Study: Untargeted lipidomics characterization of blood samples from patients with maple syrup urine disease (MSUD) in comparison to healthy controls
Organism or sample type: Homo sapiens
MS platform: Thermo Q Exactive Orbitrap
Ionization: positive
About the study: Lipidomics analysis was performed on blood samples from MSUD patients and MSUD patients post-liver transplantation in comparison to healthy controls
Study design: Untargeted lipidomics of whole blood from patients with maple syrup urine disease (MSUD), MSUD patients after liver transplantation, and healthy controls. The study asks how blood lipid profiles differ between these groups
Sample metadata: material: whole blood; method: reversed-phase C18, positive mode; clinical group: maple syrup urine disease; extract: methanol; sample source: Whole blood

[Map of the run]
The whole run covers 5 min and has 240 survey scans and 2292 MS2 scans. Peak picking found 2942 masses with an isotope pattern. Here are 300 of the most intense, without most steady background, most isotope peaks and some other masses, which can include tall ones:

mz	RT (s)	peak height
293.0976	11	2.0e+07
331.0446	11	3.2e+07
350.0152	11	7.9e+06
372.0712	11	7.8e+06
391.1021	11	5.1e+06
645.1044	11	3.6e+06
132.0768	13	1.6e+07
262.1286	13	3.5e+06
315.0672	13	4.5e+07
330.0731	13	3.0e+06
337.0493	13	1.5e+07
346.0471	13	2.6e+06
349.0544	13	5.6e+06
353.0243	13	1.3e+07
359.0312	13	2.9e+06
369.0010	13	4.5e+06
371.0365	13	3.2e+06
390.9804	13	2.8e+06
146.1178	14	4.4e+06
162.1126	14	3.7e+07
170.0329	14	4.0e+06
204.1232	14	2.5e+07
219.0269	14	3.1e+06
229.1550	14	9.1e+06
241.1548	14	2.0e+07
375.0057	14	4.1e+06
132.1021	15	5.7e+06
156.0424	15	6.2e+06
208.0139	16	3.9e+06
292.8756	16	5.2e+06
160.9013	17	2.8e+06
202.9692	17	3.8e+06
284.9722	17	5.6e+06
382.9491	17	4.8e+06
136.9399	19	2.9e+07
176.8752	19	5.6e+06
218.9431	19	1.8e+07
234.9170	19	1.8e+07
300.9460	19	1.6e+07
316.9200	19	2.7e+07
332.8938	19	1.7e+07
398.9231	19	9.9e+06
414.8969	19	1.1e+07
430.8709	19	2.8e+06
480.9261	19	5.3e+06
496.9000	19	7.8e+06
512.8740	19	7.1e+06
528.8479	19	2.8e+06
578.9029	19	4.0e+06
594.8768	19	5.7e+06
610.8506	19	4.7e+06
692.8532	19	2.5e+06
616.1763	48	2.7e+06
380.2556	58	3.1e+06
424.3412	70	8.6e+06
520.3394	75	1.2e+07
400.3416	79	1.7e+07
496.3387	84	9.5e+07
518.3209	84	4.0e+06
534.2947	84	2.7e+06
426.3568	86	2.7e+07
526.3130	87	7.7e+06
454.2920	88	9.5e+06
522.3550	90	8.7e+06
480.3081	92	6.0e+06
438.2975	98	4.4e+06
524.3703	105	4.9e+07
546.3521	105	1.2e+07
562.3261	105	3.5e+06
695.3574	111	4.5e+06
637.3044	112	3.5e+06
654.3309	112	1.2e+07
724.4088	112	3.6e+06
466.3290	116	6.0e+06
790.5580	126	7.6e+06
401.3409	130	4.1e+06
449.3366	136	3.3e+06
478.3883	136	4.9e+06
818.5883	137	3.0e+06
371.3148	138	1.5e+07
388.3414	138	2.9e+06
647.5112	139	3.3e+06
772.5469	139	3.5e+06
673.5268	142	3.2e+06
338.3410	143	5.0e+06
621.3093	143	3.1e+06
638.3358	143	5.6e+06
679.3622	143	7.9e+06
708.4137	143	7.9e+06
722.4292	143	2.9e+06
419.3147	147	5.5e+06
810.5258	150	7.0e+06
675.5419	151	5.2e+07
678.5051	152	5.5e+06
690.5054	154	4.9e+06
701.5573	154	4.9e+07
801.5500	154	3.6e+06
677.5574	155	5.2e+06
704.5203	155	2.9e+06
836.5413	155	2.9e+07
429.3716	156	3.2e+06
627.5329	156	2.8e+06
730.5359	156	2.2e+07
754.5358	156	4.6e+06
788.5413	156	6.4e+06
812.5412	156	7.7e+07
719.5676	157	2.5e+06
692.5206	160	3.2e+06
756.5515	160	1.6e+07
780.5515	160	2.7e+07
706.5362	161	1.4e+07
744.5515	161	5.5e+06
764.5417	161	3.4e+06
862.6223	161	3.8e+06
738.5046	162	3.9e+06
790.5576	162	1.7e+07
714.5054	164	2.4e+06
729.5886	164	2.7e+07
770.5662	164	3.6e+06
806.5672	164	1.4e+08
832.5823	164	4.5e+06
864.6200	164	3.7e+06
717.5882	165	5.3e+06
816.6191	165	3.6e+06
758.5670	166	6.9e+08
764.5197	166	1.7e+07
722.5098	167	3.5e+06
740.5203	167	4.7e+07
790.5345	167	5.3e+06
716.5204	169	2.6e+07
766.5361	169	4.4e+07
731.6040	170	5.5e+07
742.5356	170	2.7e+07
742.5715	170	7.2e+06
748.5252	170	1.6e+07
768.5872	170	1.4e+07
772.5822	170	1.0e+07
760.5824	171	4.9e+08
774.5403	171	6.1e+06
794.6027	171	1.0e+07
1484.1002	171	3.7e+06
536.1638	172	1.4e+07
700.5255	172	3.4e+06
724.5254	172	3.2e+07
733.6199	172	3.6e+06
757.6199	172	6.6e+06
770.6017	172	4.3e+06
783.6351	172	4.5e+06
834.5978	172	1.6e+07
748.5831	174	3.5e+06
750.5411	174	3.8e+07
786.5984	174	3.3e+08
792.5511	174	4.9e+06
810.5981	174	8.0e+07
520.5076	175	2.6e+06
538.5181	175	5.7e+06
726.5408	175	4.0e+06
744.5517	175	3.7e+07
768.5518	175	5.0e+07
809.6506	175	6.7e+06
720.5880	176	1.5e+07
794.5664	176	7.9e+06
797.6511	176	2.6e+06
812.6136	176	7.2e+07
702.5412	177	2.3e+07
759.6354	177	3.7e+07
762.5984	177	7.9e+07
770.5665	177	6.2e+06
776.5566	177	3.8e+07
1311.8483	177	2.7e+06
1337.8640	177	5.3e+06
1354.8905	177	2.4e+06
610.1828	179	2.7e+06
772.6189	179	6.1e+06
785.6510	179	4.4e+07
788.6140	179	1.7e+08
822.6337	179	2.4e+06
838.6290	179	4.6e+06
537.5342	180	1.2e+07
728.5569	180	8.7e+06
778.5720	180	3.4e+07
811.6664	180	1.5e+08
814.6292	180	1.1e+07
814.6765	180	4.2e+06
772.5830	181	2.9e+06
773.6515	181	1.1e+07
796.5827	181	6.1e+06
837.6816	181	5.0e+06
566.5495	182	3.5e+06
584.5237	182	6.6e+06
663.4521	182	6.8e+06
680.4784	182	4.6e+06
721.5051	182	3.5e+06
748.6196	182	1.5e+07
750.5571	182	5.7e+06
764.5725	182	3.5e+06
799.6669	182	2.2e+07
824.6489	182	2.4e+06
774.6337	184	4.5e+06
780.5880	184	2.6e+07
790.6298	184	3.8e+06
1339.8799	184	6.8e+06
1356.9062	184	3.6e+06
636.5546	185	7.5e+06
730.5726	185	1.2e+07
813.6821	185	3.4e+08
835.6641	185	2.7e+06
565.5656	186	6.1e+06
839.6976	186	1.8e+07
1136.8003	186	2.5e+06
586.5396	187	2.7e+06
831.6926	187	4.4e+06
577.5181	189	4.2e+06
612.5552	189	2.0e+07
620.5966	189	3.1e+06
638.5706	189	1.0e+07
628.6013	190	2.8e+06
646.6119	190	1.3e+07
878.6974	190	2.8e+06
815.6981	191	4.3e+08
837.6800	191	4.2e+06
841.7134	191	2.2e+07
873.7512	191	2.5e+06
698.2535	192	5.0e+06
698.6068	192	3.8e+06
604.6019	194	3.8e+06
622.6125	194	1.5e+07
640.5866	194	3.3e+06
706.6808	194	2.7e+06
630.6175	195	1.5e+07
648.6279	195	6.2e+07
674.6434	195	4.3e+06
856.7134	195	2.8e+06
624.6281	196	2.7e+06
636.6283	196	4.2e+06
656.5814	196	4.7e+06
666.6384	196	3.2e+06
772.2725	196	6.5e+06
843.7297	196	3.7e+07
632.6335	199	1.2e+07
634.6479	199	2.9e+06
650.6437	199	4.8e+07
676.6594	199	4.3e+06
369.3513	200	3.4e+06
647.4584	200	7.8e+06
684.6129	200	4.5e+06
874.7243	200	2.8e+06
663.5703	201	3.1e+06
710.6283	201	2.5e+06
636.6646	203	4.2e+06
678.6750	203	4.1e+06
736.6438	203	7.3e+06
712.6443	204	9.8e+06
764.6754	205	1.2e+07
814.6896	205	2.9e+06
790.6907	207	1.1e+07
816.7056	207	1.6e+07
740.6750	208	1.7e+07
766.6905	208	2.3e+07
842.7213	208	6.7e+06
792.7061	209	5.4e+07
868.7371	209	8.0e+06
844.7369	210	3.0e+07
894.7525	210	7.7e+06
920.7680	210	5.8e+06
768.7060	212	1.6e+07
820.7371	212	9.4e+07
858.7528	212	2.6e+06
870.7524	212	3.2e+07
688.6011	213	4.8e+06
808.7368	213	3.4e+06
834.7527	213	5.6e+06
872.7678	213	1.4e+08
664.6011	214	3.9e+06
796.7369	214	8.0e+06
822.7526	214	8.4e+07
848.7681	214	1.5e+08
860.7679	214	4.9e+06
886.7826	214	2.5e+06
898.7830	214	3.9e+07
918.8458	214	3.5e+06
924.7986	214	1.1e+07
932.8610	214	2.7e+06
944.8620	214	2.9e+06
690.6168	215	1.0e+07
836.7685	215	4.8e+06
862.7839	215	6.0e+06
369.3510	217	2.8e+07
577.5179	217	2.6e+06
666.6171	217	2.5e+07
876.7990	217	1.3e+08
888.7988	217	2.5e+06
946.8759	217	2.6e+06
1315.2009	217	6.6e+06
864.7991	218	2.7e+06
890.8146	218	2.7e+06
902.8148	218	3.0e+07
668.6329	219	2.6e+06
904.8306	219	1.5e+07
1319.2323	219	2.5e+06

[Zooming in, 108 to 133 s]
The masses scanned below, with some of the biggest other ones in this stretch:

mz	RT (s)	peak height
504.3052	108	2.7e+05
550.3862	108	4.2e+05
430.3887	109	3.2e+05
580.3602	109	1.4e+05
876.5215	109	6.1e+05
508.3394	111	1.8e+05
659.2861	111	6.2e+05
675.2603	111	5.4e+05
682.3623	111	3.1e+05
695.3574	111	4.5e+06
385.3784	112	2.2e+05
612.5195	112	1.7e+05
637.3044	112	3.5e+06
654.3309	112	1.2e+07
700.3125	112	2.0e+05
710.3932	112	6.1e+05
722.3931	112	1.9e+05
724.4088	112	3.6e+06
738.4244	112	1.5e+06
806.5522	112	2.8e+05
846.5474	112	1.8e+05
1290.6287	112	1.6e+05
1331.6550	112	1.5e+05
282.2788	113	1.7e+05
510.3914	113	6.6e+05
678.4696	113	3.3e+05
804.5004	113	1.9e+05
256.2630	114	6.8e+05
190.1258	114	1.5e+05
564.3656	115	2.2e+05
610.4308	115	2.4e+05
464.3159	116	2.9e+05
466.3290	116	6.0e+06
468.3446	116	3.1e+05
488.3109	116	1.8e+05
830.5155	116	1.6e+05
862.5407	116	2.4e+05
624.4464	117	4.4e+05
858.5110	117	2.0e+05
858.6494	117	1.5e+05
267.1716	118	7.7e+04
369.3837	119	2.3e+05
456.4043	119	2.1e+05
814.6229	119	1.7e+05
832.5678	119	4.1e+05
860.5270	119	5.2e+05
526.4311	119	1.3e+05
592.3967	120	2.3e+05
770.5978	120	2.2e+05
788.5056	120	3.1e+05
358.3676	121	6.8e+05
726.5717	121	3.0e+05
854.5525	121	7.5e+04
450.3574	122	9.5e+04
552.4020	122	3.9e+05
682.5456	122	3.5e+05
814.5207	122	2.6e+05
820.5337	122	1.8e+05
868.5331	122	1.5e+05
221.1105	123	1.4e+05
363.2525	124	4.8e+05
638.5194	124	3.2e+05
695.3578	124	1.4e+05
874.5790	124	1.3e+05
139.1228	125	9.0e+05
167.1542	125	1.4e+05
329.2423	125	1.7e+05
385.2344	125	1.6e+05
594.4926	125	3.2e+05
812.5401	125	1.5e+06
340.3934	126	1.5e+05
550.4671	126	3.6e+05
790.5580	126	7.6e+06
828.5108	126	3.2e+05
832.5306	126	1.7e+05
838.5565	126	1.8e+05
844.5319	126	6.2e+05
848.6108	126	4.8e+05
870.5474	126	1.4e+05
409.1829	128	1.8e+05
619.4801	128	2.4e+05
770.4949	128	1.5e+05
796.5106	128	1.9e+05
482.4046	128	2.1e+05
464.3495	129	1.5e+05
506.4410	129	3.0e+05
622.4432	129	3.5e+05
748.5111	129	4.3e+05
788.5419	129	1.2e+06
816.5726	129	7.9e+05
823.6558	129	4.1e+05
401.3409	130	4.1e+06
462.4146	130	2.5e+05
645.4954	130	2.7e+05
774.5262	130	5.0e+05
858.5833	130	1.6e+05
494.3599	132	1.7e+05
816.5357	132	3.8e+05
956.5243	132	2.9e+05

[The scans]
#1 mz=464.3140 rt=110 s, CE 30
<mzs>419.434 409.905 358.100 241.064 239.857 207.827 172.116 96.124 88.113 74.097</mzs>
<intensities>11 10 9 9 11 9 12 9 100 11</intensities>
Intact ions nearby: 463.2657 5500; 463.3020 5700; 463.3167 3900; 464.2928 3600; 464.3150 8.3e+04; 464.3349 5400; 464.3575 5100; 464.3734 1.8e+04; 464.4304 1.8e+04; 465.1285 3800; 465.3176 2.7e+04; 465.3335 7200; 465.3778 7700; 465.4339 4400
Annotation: Likely the lipid LPE O-18:2 (C23H46NO6P, [M+H]+). A better scan would help confirm this. Confidence 0.84.

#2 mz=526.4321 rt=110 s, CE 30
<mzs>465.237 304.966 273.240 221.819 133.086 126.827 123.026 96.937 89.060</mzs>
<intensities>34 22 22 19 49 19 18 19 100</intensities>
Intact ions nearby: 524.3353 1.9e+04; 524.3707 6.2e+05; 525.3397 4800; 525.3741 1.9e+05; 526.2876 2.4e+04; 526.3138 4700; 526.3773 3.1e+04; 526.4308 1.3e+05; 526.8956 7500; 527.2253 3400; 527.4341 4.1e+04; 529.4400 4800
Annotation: Ion formula C27H60NO8+; adduct and structure open. A better scan would help confirm this. Much of the strong signal is not assigned to this ion.

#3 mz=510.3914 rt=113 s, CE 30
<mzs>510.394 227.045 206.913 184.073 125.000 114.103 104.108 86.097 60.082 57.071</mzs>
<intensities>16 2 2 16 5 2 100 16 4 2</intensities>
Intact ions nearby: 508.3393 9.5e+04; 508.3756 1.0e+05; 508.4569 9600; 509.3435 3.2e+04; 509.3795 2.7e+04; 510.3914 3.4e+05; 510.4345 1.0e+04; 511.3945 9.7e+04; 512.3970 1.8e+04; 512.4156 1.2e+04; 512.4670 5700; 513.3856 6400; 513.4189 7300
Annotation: C26H56NO6P, seen as [M+H]+: LPC O-18:0. Branching and the place of the chain on the backbone are not determined.

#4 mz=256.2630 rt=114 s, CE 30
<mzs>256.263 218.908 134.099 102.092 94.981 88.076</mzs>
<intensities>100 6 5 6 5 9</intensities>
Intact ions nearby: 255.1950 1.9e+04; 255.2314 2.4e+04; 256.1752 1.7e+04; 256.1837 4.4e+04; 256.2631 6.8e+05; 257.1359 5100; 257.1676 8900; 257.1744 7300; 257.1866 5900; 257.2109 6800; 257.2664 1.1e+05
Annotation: Ion formula C16H34NO+; adduct and structure open.

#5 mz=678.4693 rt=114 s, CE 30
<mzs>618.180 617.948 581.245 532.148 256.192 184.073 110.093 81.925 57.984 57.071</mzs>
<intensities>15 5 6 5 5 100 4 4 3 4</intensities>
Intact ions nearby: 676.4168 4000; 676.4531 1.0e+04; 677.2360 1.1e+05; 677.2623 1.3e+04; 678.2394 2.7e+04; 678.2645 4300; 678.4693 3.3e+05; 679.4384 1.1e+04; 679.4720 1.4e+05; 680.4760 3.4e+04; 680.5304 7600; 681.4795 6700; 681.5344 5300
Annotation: Likely formula C35H68NO9P ([M+H]+, ion C35H69NO9P+). Confidence 0.77. Likely class: Glycerophospholipids. A better scan would help confirm this.

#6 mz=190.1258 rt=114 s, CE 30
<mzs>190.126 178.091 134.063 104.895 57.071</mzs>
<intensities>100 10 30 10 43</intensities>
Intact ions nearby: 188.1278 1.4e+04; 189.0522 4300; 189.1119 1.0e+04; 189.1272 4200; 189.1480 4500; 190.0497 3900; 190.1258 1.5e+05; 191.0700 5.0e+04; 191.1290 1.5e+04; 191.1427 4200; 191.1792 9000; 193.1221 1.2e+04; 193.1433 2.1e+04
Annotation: Assigned product ions: 134.063 C5H12NOS+, 57.071 C4H9+. Ion formula C9H20NOS+; adduct and structure open. Confidence 0.98.

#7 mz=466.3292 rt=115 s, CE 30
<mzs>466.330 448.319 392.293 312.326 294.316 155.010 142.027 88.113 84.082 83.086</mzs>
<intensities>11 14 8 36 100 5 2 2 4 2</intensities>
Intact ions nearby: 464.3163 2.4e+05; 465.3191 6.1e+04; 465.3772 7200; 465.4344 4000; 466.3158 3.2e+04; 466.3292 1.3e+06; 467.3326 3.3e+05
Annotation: Ion formula C23H49NO6P+; adduct and structure open.

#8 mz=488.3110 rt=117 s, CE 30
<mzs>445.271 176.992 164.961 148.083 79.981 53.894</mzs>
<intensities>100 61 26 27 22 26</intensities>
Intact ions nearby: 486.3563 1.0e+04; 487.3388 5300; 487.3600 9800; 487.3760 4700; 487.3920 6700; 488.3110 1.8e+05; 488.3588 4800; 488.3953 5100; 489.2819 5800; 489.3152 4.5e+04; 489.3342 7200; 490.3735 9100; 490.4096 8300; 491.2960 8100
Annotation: A weak lead: LPE O-18:1, C23H48NO6P, [M+Na]+.

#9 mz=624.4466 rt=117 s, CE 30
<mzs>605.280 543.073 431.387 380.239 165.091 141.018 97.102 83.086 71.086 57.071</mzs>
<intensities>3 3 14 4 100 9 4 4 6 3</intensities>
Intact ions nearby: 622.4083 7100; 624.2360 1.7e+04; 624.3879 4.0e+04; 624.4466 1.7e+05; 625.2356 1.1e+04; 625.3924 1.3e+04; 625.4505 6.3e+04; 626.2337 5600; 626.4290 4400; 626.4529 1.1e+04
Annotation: Likely formula C35H58O8 ([M+NH4]+, ion C35H62NO8+). Confidence 0.97.
Candidates for C35H58O8 [M+NH4]+, with the chance of each: Cc1c(C)c2c(c(C)c1OC1OC(C(=O)O)C(O)C(O)C1O)CCC(C)(CCCC(C)CCCC(C)CCCC(C)C)O2 (in silico): 21%; other: 79%

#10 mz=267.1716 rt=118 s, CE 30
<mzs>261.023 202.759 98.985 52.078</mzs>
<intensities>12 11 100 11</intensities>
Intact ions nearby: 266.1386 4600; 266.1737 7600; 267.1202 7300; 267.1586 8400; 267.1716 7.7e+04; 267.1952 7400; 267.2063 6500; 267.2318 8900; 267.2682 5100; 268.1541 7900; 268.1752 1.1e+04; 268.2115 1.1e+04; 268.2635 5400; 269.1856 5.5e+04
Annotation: Ion formula C12H28O4P+; adduct and structure open. Confidence 1.00. Likely class: Organic phosphoric acids and derivatives.
Candidates for C12H27O4P [M+H]+, with the chance of each: Tributyl phosphate, CCCCOP(=O)(OCCCC)OCCCC: 34%; Triisobutyl phosphate, CC(C)COP(=O)(OCC(C)C)OCC(C)C: 7%; other: 59%

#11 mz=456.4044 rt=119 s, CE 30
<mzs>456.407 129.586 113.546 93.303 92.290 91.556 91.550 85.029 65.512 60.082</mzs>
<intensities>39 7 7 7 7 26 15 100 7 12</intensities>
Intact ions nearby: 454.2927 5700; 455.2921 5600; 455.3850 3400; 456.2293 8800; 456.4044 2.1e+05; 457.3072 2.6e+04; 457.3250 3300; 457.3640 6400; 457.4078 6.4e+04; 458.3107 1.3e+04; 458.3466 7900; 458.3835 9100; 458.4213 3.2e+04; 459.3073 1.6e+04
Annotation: Ion formula C27H54NO4+; adduct and structure open. Confidence 0.97.

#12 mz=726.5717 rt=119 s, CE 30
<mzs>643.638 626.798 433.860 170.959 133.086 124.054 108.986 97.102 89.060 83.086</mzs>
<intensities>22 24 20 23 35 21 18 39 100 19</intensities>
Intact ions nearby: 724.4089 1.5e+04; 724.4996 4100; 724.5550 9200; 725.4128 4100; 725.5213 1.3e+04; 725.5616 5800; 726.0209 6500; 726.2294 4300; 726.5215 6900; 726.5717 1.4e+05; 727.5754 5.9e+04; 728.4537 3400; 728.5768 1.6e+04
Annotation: [M+NH4]+ of C38H76O11; a weak lead is CCCCCCCCC=CCCCCCCCCOCCOCCOCCOCCOCCOCCOCCOCCOCCOCCO or something close to it. Confidence 0.56.

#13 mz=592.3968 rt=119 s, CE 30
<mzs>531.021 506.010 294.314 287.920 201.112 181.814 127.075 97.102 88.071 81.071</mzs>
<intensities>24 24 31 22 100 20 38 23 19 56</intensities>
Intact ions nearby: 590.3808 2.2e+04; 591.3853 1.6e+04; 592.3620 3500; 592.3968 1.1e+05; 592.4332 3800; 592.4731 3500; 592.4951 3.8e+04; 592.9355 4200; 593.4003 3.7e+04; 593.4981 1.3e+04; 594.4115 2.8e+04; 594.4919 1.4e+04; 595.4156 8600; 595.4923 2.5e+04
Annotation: Ion formula probably C30H59NO8P+. Confidence 0.73.

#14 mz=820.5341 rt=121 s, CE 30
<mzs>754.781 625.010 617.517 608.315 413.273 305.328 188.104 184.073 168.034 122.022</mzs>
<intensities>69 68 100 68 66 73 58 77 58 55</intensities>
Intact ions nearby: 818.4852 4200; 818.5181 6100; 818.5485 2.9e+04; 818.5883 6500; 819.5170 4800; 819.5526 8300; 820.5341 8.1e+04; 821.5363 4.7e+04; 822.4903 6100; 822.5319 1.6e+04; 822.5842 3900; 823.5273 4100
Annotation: Ion formula probably C42H79NO12P+. A better scan would help confirm this. Confidence 0.70.

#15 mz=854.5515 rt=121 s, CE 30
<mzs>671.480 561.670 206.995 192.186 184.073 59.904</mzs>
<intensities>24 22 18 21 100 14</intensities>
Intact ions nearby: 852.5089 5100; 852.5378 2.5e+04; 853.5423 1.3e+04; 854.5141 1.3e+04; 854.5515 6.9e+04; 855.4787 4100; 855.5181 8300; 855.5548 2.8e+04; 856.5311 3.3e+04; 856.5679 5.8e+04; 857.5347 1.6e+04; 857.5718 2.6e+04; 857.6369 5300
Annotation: Ion formula probably C46H81NO11P+. Confidence 0.60.
Candidates for C46H80NO11P [M+H]+, with the chance of each: PC(18:4(6Z,9Z,12Z,15Z)/PGF1alpha), CCC=CCC=CCC=CCC=CCCCCC(=O)OCC(COP(=O)([O-])OCC[N+](C)(C)C)OC(=O)CCCCCCC1C(O)CC(O)C1C=CC(O)CCCCC: 11%; CCC=CCC(O)C=CC1C2CC(OO2)C1CC=CCCCC(=O)OC(COC(=O)CCCCCCCC=CCCCCCCCC)COP(=O)([O-])OCC[N+](C)(C)C: 3%; other: 86%

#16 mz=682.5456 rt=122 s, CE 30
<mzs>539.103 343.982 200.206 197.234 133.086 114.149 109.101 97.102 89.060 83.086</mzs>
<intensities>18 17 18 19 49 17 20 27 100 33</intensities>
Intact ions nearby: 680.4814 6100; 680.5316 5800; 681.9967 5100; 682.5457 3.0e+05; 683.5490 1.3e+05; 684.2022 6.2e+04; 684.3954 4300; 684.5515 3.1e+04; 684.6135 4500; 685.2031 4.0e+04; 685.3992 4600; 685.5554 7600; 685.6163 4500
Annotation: [M+NH4]+ of C36H72O10; a weak lead is CCCCCCCCC=CCCCCCCCCOCCOCCOCCOCCOCCOCCOCCOCCOCCO or something close to it. Confidence 0.55. Likely class: Organooxygen compounds. A better scan would help confirm this.

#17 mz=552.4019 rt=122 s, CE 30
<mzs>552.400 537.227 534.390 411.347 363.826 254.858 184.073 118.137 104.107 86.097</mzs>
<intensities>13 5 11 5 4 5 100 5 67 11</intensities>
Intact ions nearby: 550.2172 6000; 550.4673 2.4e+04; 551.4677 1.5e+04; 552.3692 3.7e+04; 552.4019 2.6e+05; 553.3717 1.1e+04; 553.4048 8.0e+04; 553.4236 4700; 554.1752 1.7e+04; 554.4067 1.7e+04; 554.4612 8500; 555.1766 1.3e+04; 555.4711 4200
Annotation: Assigned product ions: 184.073 C5H15NO4P+, 104.107 C5H14NO+, 86.097 C5H12N+. Level 3: LPC 20:0 | C28H58NO7P | [M+H]+.

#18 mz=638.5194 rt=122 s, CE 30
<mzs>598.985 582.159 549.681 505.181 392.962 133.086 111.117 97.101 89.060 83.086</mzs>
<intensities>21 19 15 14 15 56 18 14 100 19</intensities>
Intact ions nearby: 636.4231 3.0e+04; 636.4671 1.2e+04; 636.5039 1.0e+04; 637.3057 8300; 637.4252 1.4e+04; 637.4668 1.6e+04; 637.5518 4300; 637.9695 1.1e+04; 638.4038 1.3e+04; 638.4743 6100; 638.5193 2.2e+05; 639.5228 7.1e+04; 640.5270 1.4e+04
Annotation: Likely formula C34H68O9 ([M+NH4]+, ion C34H72NO9+). Confidence 0.71.
Candidates for C34H68O9 [M+NH4]+, with the chance of each: CCCCCCCCC=CCCCCCCCCOCCOCCOCCOCCOCCOCCOCCOCCO: 10%; other: 90%

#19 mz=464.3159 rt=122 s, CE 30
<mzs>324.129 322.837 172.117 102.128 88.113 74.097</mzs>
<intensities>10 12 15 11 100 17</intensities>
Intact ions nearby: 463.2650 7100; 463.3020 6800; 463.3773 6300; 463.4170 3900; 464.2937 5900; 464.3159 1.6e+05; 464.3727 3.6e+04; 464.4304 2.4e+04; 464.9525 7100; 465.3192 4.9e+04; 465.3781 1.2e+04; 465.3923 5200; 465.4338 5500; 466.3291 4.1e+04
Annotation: No formula scored well. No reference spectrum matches.

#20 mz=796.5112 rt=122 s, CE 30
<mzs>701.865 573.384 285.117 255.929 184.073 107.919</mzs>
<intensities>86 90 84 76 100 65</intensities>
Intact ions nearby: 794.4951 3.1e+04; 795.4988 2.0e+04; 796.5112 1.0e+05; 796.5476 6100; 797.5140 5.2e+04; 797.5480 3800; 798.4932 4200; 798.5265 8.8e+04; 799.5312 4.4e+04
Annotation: Ion formula probably C43H75NO10P+.

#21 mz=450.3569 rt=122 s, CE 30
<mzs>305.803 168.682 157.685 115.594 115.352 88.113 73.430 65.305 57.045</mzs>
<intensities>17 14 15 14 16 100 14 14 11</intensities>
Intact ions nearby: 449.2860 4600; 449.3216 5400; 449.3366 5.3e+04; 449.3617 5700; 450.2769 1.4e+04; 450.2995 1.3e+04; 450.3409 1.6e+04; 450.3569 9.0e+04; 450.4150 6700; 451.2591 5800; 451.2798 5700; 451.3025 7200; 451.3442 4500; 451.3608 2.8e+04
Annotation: Ion formula probably C27H48NO4+. A better scan would help confirm this. Much of the strong signal is not assigned to this ion.

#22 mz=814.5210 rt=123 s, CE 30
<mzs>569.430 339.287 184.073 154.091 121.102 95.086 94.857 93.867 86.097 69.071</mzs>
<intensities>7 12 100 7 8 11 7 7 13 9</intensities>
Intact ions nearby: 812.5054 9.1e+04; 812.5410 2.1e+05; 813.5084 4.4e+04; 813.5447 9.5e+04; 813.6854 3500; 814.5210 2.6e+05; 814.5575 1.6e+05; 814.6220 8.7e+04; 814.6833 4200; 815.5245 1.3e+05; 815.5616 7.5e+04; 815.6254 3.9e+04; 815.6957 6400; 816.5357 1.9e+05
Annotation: No formula scored well. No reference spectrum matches.

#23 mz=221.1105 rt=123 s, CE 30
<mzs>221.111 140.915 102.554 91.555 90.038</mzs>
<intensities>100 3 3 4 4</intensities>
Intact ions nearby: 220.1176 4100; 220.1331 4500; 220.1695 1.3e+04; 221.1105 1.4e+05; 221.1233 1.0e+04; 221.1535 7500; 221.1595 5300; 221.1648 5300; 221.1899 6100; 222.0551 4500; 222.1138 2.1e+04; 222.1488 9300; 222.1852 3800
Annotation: Ion formula C12H17N2S+; adduct and structure open. A better scan would help confirm this.

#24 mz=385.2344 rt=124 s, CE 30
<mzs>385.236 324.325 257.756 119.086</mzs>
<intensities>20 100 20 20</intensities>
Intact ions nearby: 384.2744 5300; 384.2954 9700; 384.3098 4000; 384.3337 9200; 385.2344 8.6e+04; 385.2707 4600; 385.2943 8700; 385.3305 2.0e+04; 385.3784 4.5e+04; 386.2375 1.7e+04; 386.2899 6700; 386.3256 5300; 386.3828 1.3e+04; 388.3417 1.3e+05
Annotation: Ion formula C22H34NaO4+; adduct and structure open. Another ion of the same compound would help confirm this. Much of the strong signal is not assigned to this ion. The spectrum may be mixed.

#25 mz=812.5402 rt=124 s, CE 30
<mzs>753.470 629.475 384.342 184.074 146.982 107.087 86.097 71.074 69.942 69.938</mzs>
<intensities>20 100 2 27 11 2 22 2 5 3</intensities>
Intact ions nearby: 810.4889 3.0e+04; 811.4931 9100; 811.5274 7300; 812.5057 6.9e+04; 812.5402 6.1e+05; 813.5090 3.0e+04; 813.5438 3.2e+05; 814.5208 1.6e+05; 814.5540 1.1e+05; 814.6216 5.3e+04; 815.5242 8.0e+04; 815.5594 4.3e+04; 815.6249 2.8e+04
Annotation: Ion formula C42H80NNaO10P+; adduct and structure open. Confidence 0.97. Likely class: Glycerophospholipids. Another ion of the same compound would help confirm this.

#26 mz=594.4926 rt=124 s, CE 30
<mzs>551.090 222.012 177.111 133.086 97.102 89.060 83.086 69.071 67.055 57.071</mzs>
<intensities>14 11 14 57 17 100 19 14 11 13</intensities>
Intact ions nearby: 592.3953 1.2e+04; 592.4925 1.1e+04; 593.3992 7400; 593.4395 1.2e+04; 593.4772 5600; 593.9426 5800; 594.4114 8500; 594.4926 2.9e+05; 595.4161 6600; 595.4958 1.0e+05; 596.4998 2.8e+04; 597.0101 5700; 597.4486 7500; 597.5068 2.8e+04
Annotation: [M+NH4]+ of C32H64O8; a weak lead is CCCCCCCCC=CCCCCCCCCOCCOCCOCCOCCOCCOCCOCCO or something close to it. Confidence 0.57.

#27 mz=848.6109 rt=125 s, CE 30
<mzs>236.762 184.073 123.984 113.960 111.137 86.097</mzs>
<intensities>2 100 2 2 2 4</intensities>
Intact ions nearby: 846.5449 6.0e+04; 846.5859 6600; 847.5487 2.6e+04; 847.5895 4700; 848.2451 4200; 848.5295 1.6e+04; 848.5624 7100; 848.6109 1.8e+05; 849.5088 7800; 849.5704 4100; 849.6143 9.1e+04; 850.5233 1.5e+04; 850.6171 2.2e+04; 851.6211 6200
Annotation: Ion formula C49H87NO8P+; adduct and structure open. Confidence 0.91. Likely class: Glycerophospholipids. A better scan would help confirm this.

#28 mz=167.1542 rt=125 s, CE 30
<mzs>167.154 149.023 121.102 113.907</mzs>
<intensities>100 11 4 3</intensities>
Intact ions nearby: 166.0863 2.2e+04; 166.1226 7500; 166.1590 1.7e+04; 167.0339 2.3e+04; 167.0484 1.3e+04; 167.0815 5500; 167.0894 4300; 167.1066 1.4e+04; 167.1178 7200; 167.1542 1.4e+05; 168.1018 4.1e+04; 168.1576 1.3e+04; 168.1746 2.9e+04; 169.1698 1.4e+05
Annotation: Ion formula probably C10H19N2+.

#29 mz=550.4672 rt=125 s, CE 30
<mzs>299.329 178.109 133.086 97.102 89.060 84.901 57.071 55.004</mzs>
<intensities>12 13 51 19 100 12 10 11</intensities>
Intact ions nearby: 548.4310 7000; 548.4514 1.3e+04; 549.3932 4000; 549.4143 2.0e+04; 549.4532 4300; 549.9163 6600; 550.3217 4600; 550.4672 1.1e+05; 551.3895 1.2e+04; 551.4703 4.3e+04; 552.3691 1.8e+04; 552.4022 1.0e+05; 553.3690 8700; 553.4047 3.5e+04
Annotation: [M+NH4]+ of C30H60O7; a weak lead is CCCCCCCCC=CCCCCCCCCOCCOCCOCCOCCOCCOCCO or something close to it. A better scan would help confirm this. Confidence 0.58.

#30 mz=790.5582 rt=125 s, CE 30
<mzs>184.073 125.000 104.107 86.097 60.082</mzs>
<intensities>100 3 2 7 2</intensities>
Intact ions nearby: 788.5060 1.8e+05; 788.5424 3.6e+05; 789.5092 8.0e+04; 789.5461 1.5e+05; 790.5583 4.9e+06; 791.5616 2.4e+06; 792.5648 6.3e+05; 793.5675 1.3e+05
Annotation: Appears at about the same time as scan 25, and together they fit one molecule, C42H80NO10P, as [M+Na]+ there and [M+H]+ here. A weak lead: PC 34:2;O2, C42H80NO10P, [M+H]+. Confidence 0.62.

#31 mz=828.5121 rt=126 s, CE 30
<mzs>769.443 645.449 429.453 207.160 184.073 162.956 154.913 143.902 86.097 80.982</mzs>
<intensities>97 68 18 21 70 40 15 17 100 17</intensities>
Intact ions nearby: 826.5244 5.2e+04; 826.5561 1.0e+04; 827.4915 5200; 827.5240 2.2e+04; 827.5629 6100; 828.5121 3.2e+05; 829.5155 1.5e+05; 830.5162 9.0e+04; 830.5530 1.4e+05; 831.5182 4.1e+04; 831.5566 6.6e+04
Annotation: Comes out with scan 30, and together they fit one molecule, C42H80NO10P, as [M+H]+ there and [M+K]+ here. That would make the ion C42H80KNO10P+.

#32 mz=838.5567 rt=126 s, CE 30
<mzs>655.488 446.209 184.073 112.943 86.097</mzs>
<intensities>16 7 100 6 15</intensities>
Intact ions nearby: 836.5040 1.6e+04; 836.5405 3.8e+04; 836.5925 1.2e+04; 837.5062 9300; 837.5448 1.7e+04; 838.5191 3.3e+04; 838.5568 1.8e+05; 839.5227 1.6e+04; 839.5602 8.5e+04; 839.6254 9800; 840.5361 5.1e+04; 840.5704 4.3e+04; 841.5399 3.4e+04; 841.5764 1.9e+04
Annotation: Assigned ions: 655.488 C41H68O4P+, 184.073 C5H15NO4P+. Likely formula C46H81NO10P ([M]+, ion C46H81NO10P+). Confidence 0.72.

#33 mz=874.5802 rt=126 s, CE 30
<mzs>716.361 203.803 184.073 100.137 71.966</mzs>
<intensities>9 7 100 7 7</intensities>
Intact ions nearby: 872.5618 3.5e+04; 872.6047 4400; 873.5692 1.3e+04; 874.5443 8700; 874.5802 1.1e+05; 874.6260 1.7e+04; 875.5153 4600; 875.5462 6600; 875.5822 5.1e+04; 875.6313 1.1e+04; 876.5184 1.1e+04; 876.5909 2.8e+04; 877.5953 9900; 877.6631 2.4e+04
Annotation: Ion formula probably C46H85NO12P+. Confidence 0.53.

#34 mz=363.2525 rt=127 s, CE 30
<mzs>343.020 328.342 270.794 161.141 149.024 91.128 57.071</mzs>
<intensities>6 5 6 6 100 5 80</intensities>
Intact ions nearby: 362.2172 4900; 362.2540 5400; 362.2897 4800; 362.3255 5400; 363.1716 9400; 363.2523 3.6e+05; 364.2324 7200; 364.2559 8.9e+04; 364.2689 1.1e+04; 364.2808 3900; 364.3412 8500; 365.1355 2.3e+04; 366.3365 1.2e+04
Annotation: Likely formula C22H34O4 ([M+H]+, ion C22H35O4+). Confidence 0.71.

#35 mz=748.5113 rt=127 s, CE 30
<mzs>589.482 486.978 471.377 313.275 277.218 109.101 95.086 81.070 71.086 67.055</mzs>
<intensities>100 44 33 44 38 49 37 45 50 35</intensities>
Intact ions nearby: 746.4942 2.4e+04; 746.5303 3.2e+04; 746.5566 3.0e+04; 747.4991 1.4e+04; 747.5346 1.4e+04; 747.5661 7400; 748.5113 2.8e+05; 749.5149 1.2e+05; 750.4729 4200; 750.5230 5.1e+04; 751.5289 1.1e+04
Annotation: Ion formula probably C39H75NO10P+. A better scan would help confirm this. Confidence 0.72.

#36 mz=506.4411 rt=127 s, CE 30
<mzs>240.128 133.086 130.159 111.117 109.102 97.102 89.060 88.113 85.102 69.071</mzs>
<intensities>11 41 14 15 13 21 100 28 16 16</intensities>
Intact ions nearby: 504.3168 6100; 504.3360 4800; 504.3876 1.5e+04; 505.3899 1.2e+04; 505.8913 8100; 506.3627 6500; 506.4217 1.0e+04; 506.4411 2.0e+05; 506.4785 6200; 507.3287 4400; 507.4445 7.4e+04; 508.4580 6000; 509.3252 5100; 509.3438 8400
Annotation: Assigned ions: 111.117 C8H15+, 97.102 C7H13+, 85.102 C6H13+, 69.071 C5H9+. Ion formula probably C28H60NO6+. Confidence 0.66.

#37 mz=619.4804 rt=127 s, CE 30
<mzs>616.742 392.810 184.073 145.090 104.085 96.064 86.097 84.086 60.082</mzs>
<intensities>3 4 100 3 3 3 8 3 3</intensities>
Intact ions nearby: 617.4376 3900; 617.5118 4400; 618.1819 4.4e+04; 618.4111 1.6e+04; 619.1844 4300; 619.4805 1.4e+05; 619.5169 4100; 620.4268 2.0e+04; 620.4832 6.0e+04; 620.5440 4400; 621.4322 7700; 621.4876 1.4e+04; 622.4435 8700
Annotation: SM 28:1;O2, C33H67N2O6P, [M+H]+; sphingomyelin by its class-specific fragments. Sum composition; the individual chains are not resolved.

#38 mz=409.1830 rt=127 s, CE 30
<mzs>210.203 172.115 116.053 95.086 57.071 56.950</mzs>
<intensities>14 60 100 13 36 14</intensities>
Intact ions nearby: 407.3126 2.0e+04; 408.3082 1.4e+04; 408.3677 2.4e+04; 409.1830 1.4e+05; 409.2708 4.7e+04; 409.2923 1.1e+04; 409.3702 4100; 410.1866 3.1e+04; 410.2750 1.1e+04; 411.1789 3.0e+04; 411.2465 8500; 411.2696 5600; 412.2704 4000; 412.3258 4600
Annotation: No formula scored well. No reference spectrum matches.

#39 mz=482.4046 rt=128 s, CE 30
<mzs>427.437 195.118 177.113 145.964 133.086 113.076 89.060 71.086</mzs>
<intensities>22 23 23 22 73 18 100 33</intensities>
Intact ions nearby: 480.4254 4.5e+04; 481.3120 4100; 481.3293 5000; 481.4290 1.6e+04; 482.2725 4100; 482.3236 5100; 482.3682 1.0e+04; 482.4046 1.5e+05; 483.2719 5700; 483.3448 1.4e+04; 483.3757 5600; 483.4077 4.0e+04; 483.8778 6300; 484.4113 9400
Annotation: [M+NH4]+ of C25H52O7; a weak lead is CCCCCCCCCCCCCOCCOCCOCCOCCOCCOCCO or something close to it. Confidence 0.51.
Candidates for C25H52O7 [M+NH4]+, with the chance of each: CCCCCCCCCCCCCOCCOCCOCCOCCOCCOCCO: 29%; CC(C)CCCCCCCCCCOCCOCCOCCOCCOCCOCCO: 4%; other: 67%

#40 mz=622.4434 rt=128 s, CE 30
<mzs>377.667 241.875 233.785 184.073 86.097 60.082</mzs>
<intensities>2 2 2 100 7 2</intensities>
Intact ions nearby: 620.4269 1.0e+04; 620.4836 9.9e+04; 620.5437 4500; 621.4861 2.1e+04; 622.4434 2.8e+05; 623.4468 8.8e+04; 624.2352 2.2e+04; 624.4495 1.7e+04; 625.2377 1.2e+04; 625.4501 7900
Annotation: Lipid: PC 24:0 (C32H64NO8P, [M+H]+).

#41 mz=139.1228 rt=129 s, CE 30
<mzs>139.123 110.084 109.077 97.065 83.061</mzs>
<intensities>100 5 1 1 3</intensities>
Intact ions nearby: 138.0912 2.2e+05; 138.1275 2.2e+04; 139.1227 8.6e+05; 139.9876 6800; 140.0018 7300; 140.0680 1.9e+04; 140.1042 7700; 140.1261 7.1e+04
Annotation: Neutral losses: C4H8 to 83.061. Likely formula C8H14N2 ([M+H]+, ion C8H15N2+). Confidence 0.81.

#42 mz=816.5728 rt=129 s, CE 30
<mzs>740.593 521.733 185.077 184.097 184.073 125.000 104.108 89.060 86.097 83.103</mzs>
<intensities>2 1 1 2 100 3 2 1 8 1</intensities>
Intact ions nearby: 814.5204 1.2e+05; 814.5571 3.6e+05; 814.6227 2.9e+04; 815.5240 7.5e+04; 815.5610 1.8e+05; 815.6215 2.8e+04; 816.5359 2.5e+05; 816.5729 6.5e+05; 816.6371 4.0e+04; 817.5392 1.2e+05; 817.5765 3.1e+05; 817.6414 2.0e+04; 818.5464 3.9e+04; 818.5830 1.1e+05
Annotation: Ion formula probably C44H83NO10P+. Confidence 0.81.

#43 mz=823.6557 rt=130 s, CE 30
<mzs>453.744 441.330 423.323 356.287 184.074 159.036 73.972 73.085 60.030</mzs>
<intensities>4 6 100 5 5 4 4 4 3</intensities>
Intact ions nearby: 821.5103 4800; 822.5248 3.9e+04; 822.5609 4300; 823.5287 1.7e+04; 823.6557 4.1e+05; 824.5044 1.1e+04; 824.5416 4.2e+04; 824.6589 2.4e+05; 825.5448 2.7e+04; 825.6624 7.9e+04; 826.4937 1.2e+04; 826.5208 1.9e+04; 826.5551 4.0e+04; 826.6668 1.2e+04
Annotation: Ion formula C54H88NaO4+; adduct and structure open. Another ion of the same compound would help confirm this.

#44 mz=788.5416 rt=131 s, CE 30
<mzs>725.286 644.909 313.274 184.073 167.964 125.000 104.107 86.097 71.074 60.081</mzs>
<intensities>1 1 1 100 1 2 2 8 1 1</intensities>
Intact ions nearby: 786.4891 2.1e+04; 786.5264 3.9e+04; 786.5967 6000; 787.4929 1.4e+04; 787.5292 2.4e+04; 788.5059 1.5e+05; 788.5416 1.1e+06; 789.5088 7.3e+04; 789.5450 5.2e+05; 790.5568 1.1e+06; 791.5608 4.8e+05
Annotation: Ion formula C42H79NO10P+; adduct and structure open. Confidence 0.99.

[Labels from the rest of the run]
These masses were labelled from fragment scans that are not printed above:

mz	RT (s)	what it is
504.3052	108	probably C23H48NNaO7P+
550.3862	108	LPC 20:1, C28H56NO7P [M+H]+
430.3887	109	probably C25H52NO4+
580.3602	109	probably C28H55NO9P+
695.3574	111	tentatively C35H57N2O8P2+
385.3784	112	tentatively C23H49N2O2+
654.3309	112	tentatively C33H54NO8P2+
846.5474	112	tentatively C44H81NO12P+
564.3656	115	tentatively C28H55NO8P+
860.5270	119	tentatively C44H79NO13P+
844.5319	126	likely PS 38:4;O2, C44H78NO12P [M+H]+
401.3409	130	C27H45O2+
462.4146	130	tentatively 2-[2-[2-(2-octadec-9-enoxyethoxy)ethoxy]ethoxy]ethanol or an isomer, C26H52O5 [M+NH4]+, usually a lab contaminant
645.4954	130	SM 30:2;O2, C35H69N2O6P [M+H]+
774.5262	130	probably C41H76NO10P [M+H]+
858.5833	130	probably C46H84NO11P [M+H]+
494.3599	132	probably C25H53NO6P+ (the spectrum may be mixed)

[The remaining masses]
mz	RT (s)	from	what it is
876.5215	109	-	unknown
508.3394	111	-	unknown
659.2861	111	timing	probably [M+Na]+ of the molecule that gives 654.3309 (tentatively C33H50O8P2)
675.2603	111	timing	probably [M+K]+ of the molecule that gives 654.3309 (tentatively C33H50O8P2)
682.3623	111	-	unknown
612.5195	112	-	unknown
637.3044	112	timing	probably [M+H]+ of the molecule that gives 654.3309 (tentatively C33H50O8P2)
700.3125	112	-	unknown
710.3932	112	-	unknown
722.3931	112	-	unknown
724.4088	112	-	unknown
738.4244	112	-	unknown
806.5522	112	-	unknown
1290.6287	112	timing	probably [2M+NH4]+ of the molecule that gives 654.3309 (tentatively C33H50O8P2)
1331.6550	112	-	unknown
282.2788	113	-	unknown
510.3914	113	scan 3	putatively LPC O-18:0, C26H56NO6P [M+H]+
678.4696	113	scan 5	probably C35H68NO9P [M+H]+
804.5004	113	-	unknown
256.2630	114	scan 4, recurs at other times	probably C16H34NO+ (perhaps background, or a peak's tail)
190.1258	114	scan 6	C9H20NOS+
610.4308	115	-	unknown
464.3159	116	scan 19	unknown
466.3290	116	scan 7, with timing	probably [M+H]+ of the molecule that gives 488.3109 (tentatively LPE O-18:1)
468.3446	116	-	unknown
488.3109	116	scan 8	tentatively LPE O-18:1, C23H48NO6P [M+Na]+
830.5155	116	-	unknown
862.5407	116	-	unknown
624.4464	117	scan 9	probably C35H58O8 [M+NH4]+
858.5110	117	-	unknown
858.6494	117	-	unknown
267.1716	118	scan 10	C12H28O4P+
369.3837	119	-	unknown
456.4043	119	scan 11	C27H54NO4+
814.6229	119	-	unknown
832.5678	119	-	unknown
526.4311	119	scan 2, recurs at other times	probably C27H60NO8+ (the spectrum may be mixed) (perhaps background, or a peak's tail)
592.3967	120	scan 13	tentatively C30H59NO8P+
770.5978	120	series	probably a PEG-type polymer or detergent, one of a series 44.026 Da apart in neutral mass
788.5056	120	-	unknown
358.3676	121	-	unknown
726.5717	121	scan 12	tentatively CCCCCCCCC=CCCCCCCCCOCCOCCOCCOCCOCCOCCOCCOCCOCCOCCO or an isomer, C38H76O11 [M+NH4]+, usually a lab contaminant
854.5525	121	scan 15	tentatively C46H81NO11P+
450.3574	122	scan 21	tentatively C27H48NO4+ (the spectrum may be mixed)
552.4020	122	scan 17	LPC 20:0, C28H58NO7P [M+H]+
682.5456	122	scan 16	tentatively CCCCCCCCC=CCCCCCCCCOCCOCCOCCOCCOCCOCCOCCOCCOCCO or an isomer, C36H72O10 [M+NH4]+, usually a lab contaminant
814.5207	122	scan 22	unknown
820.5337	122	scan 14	tentatively C42H79NO12P+
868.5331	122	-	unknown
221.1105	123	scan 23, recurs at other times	probably C12H17N2S+ (perhaps background, or a peak's tail)
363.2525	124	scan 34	probably C22H34O4 [M+H]+
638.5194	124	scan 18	probably C34H68O9 [M+NH4]+, in a PEG-type series, so probably a contaminant
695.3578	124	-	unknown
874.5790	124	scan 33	tentatively C46H85NO12P+
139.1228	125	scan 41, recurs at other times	probably C8H14N2 [M+H]+ (perhaps background, or a peak's tail)
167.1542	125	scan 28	tentatively C10H19N2+
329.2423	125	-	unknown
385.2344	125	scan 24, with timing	probably [M+Na]+ of the molecule that gives 363.2525 (C22H34O4)
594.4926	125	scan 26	tentatively CCCCCCCCC=CCCCCCCCCOCCOCCOCCOCCOCCOCCOCCO or an isomer, C32H64O8 [M+NH4]+, usually a lab contaminant
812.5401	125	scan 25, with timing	probably [M+Na]+ of the molecule that gives 790.5580 (tentatively PC 34:2;O2)
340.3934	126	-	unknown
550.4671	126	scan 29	tentatively CCCCCCCCC=CCCCCCCCCOCCOCCOCCOCCOCCOCCO or an isomer, C30H60O7 [M+NH4]+, usually a lab contaminant
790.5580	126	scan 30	tentatively PC 34:2;O2, C42H80NO10P [M+H]+
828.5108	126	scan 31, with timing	probably [M+K]+ of the molecule that gives 790.5580 (tentatively PC 34:2;O2)
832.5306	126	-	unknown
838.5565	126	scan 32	probably C46H81NO10P [M]+
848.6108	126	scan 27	probably C49H87NO8P+
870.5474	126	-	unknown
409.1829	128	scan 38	unknown
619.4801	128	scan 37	SM 28:1;O2, C33H67N2O6P [M+H]+
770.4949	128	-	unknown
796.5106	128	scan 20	tentatively C43H75NO10P+
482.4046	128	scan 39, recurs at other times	tentatively CCCCCCCCCCCCCOCCOCCOCCOCCOCCOCCO or an isomer, C25H52O7 [M+NH4]+, usually a lab contaminant (perhaps background, or a peak's tail)
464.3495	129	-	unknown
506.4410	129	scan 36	tentatively C28H60NO6+, in a PEG-type series, so probably a contaminant
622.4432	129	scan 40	PC 24:0, C32H64NO8P [M+H]+
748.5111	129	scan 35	tentatively C39H75NO10P+
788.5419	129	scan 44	C42H79NO10P+
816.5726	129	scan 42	tentatively C44H83NO10P+
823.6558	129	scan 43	probably C54H88NaO4+
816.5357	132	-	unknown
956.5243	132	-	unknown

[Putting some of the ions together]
- At 112 s, 5 masses probably come from one molecule, C33H50O8P2: 654.3309 [M+NH4]+, 637.3044 [M+H]+, 659.2861 [M+Na]+, 675.2603 [M+K]+ and 1290.6287 [2M+NH4]+.
- At 116 s, 2 masses probably come from one molecule, tentatively LPE O-18:1 (C23H48NO6P): 488.3109 [M+Na]+ and 466.3290 [M+H]+.
- At 124 s, 2 masses probably come from one molecule, C22H34O4: 363.2525 [M+H]+ and 385.2344 [M+Na]+.
- At 126 s, 3 masses probably come from one molecule, tentatively PC 34:2;O2 (C42H80NO10P): 790.5580 [M+H]+, 812.5401 [M+Na]+ and 828.5108 [M+K]+.